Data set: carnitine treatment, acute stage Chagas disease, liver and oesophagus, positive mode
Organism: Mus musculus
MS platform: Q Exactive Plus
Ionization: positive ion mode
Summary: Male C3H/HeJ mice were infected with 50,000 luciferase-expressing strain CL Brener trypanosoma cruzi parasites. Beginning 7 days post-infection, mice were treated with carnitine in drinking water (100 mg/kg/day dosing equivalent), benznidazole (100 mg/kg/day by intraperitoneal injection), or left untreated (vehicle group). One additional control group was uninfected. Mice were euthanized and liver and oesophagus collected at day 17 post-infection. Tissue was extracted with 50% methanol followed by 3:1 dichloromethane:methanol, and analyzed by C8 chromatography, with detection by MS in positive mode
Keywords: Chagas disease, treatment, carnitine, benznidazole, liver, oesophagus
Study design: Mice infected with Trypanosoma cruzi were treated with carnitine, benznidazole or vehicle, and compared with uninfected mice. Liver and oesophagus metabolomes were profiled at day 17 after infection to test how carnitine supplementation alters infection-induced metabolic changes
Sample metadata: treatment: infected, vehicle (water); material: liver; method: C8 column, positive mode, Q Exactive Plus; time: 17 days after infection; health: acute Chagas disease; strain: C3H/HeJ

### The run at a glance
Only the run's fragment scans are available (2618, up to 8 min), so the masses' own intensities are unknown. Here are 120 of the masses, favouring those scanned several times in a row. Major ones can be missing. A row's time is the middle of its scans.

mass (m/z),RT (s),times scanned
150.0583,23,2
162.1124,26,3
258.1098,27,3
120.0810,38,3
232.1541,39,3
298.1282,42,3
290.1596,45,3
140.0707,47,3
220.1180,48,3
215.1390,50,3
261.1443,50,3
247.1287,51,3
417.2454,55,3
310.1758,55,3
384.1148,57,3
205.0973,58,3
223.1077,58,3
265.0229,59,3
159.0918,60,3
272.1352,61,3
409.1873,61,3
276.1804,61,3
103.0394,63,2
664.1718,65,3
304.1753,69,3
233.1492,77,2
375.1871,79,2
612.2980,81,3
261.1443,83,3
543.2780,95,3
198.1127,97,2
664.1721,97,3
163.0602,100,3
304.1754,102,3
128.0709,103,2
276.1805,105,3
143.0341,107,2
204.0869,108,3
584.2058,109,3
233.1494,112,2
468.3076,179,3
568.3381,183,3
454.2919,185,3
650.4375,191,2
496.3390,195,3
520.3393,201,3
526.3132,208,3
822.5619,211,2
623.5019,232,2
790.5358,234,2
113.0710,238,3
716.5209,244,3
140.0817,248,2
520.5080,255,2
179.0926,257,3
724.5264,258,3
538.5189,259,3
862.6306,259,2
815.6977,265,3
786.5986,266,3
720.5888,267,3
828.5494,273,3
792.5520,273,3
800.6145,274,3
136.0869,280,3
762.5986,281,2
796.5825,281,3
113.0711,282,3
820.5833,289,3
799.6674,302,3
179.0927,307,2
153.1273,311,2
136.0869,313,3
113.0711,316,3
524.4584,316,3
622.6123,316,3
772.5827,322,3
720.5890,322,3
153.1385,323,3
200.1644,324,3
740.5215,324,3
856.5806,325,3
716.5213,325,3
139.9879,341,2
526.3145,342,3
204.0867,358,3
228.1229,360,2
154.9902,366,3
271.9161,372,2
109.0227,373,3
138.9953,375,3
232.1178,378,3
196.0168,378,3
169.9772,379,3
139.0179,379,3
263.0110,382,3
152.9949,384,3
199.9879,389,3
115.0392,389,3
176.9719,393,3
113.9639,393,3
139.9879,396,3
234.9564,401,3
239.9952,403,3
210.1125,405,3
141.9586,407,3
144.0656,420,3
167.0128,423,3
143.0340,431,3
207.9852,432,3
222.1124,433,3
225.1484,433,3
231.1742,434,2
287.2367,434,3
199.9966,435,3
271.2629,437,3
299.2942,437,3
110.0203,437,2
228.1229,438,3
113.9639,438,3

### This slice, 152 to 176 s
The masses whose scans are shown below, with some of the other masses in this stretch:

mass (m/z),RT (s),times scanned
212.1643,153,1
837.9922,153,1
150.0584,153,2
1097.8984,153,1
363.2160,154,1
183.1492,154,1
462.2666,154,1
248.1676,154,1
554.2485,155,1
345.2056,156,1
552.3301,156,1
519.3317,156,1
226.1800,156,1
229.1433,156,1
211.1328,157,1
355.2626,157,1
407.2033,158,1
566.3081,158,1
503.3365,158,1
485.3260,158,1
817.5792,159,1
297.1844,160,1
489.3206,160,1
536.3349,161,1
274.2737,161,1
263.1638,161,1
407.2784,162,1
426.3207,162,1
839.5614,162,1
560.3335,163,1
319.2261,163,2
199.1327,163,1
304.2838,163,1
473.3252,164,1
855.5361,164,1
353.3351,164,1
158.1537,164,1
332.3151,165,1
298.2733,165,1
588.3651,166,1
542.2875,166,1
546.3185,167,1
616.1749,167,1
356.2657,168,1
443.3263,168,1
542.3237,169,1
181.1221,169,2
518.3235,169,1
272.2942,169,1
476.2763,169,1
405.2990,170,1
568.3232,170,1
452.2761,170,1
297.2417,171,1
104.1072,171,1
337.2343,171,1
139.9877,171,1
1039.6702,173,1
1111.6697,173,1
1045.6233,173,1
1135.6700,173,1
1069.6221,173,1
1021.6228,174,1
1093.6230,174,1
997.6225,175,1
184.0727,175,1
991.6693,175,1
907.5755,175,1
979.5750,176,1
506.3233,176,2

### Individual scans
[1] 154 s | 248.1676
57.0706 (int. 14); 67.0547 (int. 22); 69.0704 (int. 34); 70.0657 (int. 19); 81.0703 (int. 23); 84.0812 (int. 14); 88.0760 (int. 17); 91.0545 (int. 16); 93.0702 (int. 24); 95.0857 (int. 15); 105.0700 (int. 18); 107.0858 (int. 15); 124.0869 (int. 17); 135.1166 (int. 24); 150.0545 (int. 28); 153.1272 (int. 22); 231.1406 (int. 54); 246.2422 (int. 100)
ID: Composition C12H26NO2S+; not identified further. A better scan would help confirm this.
Candidates, with the chance of each:
- NCCSCCCCCCCCCC(=O)O as [M+H]+ (in silico), p=0.06
- CCCCCCCC1CC(=O)OCCS1 as [M+NH4]+ (in silico), p=0.04
- none of these, p=0.90
Annotated peaks:
- 57.0706 C4H9+
- 67.0547 C5H7+
- 69.0704 C5H9+
- 70.0657 C4H8N+
- 81.0703 C6H9+
- 84.0812 C5H10N+
- 88.0760 C4H10NO+
- 91.0545 C7H7+
- 93.0702 C7H9+
- 95.0857 C7H11+
- 105.0700 C8H9+
- 107.0858 C8H11+
- 135.1166 C10H15+
- 153.1272 C10H17O+
- 231.1406 C12H23O2S+ loss of NH3

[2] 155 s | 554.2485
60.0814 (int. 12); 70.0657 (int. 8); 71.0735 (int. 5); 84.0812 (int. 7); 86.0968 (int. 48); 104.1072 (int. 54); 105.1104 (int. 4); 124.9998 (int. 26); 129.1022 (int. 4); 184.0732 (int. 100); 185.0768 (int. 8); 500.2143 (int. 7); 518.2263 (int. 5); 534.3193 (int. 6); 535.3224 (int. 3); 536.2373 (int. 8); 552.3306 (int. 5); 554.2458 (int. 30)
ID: By mass alone: 104.1072 C5H14NO+, 86.0968 C5H12N+, 84.0812 C5H10N+, 70.0657 C4H8N+, 60.0814 C3H10N+.

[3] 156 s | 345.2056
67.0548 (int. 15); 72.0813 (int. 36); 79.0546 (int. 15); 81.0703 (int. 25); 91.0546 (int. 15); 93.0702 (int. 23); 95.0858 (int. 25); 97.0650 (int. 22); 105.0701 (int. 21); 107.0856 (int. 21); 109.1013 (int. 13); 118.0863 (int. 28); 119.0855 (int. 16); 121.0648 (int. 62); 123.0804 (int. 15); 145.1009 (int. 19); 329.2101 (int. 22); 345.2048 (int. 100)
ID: By mass alone: 145.1009 C11H13+, 119.0855 C9H11+, 118.0863 C5H12NO2+, 109.1013 C8H13+, 107.0856 C8H11+, 105.0701 C8H9+, 95.0858 C7H11+, 93.0702 C7H9+, 91.0546 C7H7+, 81.0703 C6H9+, 79.0546 C6H7+, 72.0813 C4H10N+, 67.0548 C5H7+.

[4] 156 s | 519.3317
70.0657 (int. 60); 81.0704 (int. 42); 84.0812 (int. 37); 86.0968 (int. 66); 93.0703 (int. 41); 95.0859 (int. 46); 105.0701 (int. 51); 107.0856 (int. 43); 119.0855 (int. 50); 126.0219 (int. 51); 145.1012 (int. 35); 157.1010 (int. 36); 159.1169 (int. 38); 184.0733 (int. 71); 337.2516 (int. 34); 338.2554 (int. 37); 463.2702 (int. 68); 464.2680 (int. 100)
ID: Losses from the precursor: C4H8 to 463.2702. By mass alone: 159.1169 C12H15+, 157.1010 C12H13+, 145.1012 C11H13+, 119.0855 C9H11+, 107.0856 C8H11+, 105.0701 C8H9+, 95.0859 C7H11+, 93.0703 C7H9+, 86.0968 C5H12N+, 84.0812 C5H10N+, 81.0704 C6H9+, 70.0657 C4H8N+.

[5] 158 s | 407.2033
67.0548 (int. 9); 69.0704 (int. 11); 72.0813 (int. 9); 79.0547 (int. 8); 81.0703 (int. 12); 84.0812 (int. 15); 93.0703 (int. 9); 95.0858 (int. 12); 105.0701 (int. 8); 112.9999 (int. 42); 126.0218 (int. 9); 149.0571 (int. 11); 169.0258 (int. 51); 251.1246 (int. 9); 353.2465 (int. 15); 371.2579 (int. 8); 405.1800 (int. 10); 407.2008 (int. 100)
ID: By mass alone: 105.0701 C8H9+, 95.0858 C7H11+, 93.0703 C7H9+, 84.0812 C5H10N+, 81.0703 C6H9+, 79.0547 C6H7+, 72.0813 C4H10N+, 69.0704 C5H9+, 67.0548 C5H7+.

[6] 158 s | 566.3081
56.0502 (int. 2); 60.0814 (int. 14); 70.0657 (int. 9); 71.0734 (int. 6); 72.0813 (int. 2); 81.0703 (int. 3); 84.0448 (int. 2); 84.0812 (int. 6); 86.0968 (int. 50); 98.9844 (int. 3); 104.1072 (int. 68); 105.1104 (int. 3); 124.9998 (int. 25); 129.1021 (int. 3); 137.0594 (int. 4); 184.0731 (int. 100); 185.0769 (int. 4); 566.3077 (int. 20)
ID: By mass alone: 104.1072 C5H14NO+, 86.0968 C5H12N+, 84.0812 C5H10N+, 70.0657 C4H8N+, 60.0814 C3H10N+. Candidate ion formulas, none certain: C31H45NNaO7+, score 0.28.

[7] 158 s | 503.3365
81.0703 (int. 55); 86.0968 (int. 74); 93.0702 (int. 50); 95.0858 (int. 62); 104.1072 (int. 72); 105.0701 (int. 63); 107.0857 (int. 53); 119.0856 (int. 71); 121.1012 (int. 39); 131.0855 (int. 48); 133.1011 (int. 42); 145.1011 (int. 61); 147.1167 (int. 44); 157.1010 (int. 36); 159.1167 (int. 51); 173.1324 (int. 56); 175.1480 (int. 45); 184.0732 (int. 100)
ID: By mass alone: 173.1324 C13H17+, 159.1167 C12H15+, 157.1010 C12H13+, 147.1167 C11H15+, 145.1011 C11H13+, 133.1011 C10H13+, 131.0855 C10H11+, 121.1012 C9H13+, 119.0856 C9H11+, 107.0857 C8H11+, 105.0701 C8H9+, 104.1072 C5H14NO+, 95.0858 C7H11+, 93.0702 C7H9+, 86.0968 C5H12N+, 81.0703 C6H9+.

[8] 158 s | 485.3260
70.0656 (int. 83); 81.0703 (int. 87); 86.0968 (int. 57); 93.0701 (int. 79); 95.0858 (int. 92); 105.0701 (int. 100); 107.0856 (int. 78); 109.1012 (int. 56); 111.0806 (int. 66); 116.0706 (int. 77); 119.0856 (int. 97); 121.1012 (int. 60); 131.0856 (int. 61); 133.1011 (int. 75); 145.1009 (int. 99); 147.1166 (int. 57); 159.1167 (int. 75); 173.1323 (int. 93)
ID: By mass alone: 173.1323 C13H17+, 159.1167 C12H15+, 147.1166 C11H15+, 145.1009 C11H13+, 133.1011 C10H13+, 131.0856 C10H11+, 121.1012 C9H13+, 119.0856 C9H11+, 116.0706 C5H10NO2+, 109.1012 C8H13+, 107.0856 C8H11+, 105.0701 C8H9+, 95.0858 C7H11+, 93.0701 C7H9+, 86.0968 C5H12N+, 81.0703 C6H9+, 70.0656 C4H8N+. Candidate ion formulas, none certain: C31H41N4O+, score 0.21.

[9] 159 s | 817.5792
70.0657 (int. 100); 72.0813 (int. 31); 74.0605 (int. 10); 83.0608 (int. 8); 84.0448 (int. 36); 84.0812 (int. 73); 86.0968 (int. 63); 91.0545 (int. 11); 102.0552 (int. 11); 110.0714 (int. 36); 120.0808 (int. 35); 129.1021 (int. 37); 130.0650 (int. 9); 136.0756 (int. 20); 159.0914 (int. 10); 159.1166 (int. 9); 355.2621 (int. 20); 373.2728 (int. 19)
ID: By mass alone: 159.1166 C12H15+, 159.0914 C10H11N2+, 130.0650 C9H8N+, 120.0808 C8H10N+, 110.0714 C5H8N3+, 102.0552 C4H8NO2+, 91.0545 C7H7+, 86.0968 C5H12N+, 84.0812 C5H10N+, 84.0448 C4H6NO+, 83.0608 C4H7N2+, 74.0605 C3H8NO+, 72.0813 C4H10N+, 70.0657 C4H8N+.

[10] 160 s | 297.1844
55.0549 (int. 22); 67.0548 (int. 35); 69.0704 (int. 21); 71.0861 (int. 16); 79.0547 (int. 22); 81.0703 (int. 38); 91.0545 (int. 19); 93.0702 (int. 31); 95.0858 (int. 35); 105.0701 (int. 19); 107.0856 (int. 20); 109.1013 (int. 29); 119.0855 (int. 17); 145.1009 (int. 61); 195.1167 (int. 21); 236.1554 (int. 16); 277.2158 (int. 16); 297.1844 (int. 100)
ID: By mass alone: 145.1009 C11H13+, 119.0855 C9H11+, 109.1013 C8H13+, 107.0856 C8H11+, 105.0701 C8H9+, 95.0858 C7H11+, 93.0702 C7H9+, 91.0545 C7H7+, 81.0703 C6H9+, 79.0547 C6H7+, 71.0861 C5H11+, 69.0704 C5H9+, 67.0548 C5H7+, 55.0549 C4H7+.

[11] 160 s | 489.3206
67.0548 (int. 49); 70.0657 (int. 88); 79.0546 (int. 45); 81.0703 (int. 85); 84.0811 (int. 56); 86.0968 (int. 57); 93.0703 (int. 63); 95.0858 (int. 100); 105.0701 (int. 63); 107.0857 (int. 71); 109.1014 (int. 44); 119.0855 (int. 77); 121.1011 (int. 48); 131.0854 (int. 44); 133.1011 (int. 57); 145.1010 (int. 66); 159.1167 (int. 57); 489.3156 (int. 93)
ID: By mass alone: 159.1167 C12H15+, 145.1010 C11H13+, 133.1011 C10H13+, 131.0854 C10H11+, 121.1011 C9H13+, 119.0855 C9H11+, 109.1014 C8H13+, 107.0857 C8H11+, 105.0701 C8H9+, 95.0858 C7H11+, 93.0703 C7H9+, 86.0968 C5H12N+, 84.0811 C5H10N+, 81.0703 C6H9+, 79.0546 C6H7+, 70.0657 C4H8N+, 67.0548 C5H7+. Candidate ion formulas, none certain: C30H41N4O2+, score 0.12.

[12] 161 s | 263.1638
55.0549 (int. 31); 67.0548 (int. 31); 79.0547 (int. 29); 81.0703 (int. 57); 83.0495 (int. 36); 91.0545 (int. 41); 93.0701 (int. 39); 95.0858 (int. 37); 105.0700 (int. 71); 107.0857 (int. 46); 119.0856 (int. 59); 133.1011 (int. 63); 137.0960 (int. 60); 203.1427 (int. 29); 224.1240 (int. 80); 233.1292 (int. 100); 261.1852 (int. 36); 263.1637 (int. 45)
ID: Losses from the precursor: C2H4O2 to 203.1427. By mass alone: 133.1011 C10H13+, 119.0856 C9H11+, 107.0857 C8H11+, 105.0700 C8H9+, 95.0858 C7H11+, 93.0701 C7H9+, 91.0545 C7H7+, 83.0495 C5H7O+, 81.0703 C6H9+, 79.0547 C6H7+, 67.0548 C5H7+, 55.0549 C4H7+.

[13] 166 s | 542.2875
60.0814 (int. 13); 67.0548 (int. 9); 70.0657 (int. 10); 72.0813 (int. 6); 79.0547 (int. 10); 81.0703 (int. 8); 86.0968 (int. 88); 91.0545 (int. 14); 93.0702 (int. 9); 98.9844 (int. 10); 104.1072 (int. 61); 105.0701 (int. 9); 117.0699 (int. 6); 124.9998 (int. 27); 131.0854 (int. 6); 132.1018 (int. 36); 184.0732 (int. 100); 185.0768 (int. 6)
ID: By mass alone: 131.0854 C10H11+, 117.0699 C9H9+, 105.0701 C8H9+, 104.1072 C5H14NO+, 93.0702 C7H9+, 91.0545 C7H7+, 86.0968 C5H12N+, 81.0703 C6H9+, 79.0547 C6H7+, 72.0813 C4H10N+, 70.0657 C4H8N+, 67.0548 C5H7+, 60.0814 C3H10N+. Candidate ion formulas, none certain: C27H45NO8P+, score 0.32.

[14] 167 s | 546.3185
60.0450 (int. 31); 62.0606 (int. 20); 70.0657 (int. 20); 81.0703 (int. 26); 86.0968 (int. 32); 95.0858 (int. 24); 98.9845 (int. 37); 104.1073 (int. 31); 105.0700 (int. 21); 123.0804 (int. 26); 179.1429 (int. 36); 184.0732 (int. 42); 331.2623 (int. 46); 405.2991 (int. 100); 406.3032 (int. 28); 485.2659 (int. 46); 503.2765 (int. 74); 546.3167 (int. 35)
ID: Best ion formula, uncertain: C27H49NO8P+.
Annotated peaks:
- 60.0450 C2H6NO+
- 62.0606 C2H8NO+
- 70.0657 C4H8N+
- 81.0703 C6H9+
- 86.0968 C5H12N+
- 95.0858 C7H11+
- 98.9845 H4O4P+
- 104.1073 C5H14NO+
- 105.0700 C8H9+
- 123.0804 C8H11O+
- 179.1429 C12H19O+
- 184.0732 C5H15NO4P+
- 331.2623 C22H35O2+
- 405.2991 C25H41O4+
- 485.2659 C25H42O7P+ loss of C2H7NO
- 503.2765 C25H44O8P+ loss of C2H5N
- 546.3167 C27H49NO8P+ (precursor)

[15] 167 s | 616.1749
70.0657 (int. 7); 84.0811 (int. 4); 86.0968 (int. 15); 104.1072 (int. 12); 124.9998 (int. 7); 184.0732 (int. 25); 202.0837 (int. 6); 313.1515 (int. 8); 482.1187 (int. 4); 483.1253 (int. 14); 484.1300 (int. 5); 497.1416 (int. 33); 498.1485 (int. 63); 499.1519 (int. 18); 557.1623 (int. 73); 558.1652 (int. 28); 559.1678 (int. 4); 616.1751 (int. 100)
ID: By mass alone: 104.1072 C5H14NO+, 86.0968 C5H12N+, 84.0811 C5H10N+, 70.0657 C4H8N+.

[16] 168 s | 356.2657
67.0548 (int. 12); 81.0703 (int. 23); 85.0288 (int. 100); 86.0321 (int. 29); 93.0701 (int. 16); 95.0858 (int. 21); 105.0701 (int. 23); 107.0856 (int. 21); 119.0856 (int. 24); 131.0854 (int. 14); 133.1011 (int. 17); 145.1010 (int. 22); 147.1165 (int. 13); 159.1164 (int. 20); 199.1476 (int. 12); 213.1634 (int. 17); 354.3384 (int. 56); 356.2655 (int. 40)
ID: By mass alone: 159.1164 C12H15+, 147.1165 C11H15+, 145.1010 C11H13+, 133.1011 C10H13+, 131.0854 C10H11+, 119.0856 C9H11+, 107.0856 C8H11+, 105.0701 C8H9+, 95.0858 C7H11+, 93.0701 C7H9+, 85.0288 C4H5O2+, 81.0703 C6H9+, 67.0548 C5H7+.

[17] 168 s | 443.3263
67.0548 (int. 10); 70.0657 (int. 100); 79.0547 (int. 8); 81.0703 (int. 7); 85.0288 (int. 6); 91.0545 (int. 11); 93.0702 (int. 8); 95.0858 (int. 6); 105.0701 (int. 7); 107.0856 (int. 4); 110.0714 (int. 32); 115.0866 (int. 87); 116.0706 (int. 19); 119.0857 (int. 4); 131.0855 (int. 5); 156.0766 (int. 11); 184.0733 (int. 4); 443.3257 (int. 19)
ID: A weak lead: FA 22:6 amide of ornithine, C27H42N2O3, [M+H]+.
Annotated peaks:
- 67.0548 C5H7+
- 70.0657 C4H8N+
- 79.0547 C6H7+
- 81.0703 C6H9+
- 85.0288 C4H5O2+
- 91.0545 C7H7+
- 93.0702 C7H9+
- 95.0858 C7H11+
- 105.0701 C8H9+
- 115.0866 C5H11N2O+
- 116.0706 C5H10NO2+
- 119.0857 C9H11+
- 131.0855 C10H11+
- 443.3257 C27H43N2O3+ (precursor)

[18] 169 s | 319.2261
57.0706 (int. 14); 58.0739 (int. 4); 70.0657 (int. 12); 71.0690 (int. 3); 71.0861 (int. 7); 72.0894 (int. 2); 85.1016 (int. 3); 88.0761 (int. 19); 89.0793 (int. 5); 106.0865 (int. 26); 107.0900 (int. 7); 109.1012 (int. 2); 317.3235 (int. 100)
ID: By mass alone: 106.0865 C4H12NO2+, 88.0761 C4H10NO+, 71.0861 C5H11+, 70.0657 C4H8N+, 57.0706 C4H9+.

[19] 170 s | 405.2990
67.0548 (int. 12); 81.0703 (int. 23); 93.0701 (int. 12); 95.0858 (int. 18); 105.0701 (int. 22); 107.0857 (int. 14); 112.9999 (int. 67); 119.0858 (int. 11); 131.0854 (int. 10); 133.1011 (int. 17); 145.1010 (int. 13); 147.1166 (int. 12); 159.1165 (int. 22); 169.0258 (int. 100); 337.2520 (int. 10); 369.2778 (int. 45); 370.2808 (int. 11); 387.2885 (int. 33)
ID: Composition C25H41O4+; not identified further. Likely class: Steroids and steroid derivatives.
Annotated peaks:
- 67.0548 C5H7+
- 81.0703 C6H9+
- 93.0701 C7H9+
- 95.0858 C7H11+
- 105.0701 C8H9+
- 107.0857 C8H11+
- 119.0858 C9H11+
- 131.0854 C10H11+
- 133.1011 C10H13+
- 145.1010 C11H13+
- 147.1166 C11H15+
- 159.1165 C12H15+
- 337.2520 C24H33O+
- 369.2778 C25H37O2+ loss of 2 H2O
- 387.2885 C25H39O3+ loss of H2O

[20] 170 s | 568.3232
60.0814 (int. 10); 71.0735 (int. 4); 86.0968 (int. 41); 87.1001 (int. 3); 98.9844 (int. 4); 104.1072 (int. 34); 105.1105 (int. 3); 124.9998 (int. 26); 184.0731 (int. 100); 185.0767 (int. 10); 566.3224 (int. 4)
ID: A weak lead: PC 18:1;O2, C26H50NO10P, [M+H]+.
Annotated peaks:
- 60.0814 C3H10N+
- 86.0968 C5H12N+
- 98.9844 H4O4P+
- 104.1072 C5H14NO+
- 124.9998 C2H6O4P+
- 184.0731 C5H15NO4P+

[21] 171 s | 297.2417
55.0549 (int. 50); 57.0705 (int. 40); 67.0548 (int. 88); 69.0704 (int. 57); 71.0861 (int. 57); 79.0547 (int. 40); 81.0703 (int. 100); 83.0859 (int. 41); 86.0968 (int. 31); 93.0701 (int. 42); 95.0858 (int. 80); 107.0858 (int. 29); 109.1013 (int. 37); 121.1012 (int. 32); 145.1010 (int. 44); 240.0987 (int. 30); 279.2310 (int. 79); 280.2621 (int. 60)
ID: Losses from the precursor: H2O to 279.2310. By mass alone: 121.1012 C9H13+, 109.1013 C8H13+, 107.0858 C8H11+, 95.0858 C7H11+, 93.0701 C7H9+, 86.0968 C5H12N+, 83.0859 C6H11+, 81.0703 C6H9+, 79.0547 C6H7+, 71.0861 C5H11+, 69.0704 C5H9+, 67.0548 C5H7+, 57.0705 C4H9+, 55.0549 C4H7+.

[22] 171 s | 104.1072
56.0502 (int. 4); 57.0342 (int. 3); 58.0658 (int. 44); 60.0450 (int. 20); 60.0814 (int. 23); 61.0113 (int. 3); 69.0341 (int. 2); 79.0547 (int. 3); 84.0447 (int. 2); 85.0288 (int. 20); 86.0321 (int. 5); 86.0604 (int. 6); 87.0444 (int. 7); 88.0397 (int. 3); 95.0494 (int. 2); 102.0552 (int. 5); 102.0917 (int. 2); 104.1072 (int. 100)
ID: Best ion formula, uncertain: C5H14NO+. Possibly formed in the source.
Annotated peaks:
- 56.0502 C3H6N+
- 57.0342 C3H5O+
- 58.0658 C3H8N+ loss of C2H6O
- 60.0450 C2H6NO+ loss of C3H8
- 60.0814 C3H10N+ loss of C2H4O
- 104.1072 C5H14NO+ (precursor)

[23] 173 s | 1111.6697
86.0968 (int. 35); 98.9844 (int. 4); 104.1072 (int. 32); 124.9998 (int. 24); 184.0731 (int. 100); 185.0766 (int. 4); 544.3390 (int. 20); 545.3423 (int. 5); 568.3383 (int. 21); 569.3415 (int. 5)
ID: By mass alone: 104.1072 C5H14NO+, 86.0968 C5H12N+.

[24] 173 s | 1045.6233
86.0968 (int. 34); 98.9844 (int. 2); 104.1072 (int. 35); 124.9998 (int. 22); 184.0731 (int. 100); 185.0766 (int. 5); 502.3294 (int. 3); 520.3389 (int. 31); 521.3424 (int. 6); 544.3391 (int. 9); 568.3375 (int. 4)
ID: By mass alone: 104.1072 C5H14NO+, 86.0968 C5H12N+.

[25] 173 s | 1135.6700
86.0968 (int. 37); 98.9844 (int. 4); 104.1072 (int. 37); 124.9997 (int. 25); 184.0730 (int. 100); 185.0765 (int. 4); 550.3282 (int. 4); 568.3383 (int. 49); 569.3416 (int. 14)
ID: Best ion formula, uncertain: C60H101N2O14P2+. Likely class: Glycerophospholipids.
Annotated peaks:
- 86.0968 C5H12N+
- 98.9844 H4O4P+
- 104.1072 C5H14NO+
- 124.9997 C2H6O4P+
- 184.0730 C5H15NO4P+

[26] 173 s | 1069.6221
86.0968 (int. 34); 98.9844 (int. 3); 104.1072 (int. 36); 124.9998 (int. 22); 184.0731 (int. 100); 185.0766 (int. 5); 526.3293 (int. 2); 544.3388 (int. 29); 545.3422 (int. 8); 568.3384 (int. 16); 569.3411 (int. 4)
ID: By mass alone: 104.1072 C5H14NO+, 86.0968 C5H12N+.

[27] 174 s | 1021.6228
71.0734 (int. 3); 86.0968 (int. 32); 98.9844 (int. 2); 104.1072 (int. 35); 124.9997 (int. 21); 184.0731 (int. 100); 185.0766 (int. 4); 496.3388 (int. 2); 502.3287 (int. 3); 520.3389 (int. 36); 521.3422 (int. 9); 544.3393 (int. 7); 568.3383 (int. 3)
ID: By mass alone: 104.1072 C5H14NO+, 86.0968 C5H12N+.

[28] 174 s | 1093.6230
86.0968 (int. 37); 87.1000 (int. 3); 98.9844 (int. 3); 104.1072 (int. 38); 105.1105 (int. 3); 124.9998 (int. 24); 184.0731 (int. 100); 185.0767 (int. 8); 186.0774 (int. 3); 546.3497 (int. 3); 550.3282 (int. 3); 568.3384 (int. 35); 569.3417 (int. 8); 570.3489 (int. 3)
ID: By mass alone: 104.1072 C5H14NO+, 86.0968 C5H12N+.

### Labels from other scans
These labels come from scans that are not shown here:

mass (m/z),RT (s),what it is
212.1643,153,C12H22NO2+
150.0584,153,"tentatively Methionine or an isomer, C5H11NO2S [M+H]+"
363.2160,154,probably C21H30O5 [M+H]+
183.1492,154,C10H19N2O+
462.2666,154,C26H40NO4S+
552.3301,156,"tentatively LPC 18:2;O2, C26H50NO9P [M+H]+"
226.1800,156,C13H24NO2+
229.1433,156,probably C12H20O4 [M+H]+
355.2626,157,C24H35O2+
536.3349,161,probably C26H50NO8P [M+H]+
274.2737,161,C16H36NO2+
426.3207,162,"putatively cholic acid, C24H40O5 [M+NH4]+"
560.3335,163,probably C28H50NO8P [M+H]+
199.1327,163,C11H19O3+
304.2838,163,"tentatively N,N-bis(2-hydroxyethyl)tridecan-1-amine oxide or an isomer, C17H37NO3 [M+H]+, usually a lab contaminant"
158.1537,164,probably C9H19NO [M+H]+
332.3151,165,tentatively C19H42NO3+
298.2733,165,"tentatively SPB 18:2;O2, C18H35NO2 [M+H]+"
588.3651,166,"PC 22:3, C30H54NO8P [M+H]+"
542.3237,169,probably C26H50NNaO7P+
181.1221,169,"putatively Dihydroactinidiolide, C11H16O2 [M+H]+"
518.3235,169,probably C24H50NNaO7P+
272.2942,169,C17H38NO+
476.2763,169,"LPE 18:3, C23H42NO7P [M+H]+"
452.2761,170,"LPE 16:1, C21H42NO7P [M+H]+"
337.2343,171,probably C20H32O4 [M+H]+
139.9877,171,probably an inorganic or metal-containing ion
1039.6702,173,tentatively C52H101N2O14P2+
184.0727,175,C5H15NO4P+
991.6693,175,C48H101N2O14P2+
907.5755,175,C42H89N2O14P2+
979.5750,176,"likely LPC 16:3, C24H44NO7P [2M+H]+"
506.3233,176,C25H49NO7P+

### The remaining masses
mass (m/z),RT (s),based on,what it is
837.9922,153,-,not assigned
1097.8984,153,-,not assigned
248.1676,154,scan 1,probably C12H26NO2S+
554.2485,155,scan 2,not assigned
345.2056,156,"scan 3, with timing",probably [M+H-H2O]+ of the molecule that gives 363.2160 (C21H30O5)
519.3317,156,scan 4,not assigned
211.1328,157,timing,probably [M+H-H2O]+ of the molecule that gives 229.1433 (C12H20O4)
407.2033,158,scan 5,not assigned
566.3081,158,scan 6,not assigned
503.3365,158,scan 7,not assigned
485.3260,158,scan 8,not assigned
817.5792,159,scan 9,not assigned
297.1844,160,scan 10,not assigned
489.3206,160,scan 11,not assigned
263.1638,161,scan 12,not assigned
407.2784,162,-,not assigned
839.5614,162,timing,probably [2M+Na]+ of the molecule that gives 426.3207 (putatively cholic acid)
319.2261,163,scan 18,not assigned
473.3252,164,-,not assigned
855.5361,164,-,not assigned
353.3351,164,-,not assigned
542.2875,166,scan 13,not assigned
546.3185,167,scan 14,tentatively C27H49NO8P+
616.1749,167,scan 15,not assigned
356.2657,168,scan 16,not assigned
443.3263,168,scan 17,"tentatively FA 22:6 amide of ornithine, C27H42N2O3 [M+H]+"
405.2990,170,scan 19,C25H41O4+
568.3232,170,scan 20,"tentatively PC 18:1;O2, C26H50NO10P [M+H]+"
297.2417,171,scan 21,not assigned
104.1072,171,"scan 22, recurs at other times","tentatively C5H14NO+ (perhaps background, or a peak's tail)"
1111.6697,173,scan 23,not assigned
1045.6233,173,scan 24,not assigned
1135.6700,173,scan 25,tentatively C60H101N2O14P2+
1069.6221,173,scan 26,not assigned
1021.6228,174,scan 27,not assigned
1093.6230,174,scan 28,not assigned
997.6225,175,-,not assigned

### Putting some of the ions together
- At 154 s, 2 masses probably come from one molecule, C21H30O5: 363.2160 [M+H]+ and 345.2056 [M+H-H2O]+.
- At 156 s, 2 masses probably come from one molecule, C12H20O4: 229.1433 [M+H]+ and 211.1328 [M+H-H2O]+.
- At 162 s, 2 masses probably come from one molecule, putatively cholic acid (C24H40O5): 426.3207 [M+NH4]+ and 839.5614 [2M+Na]+.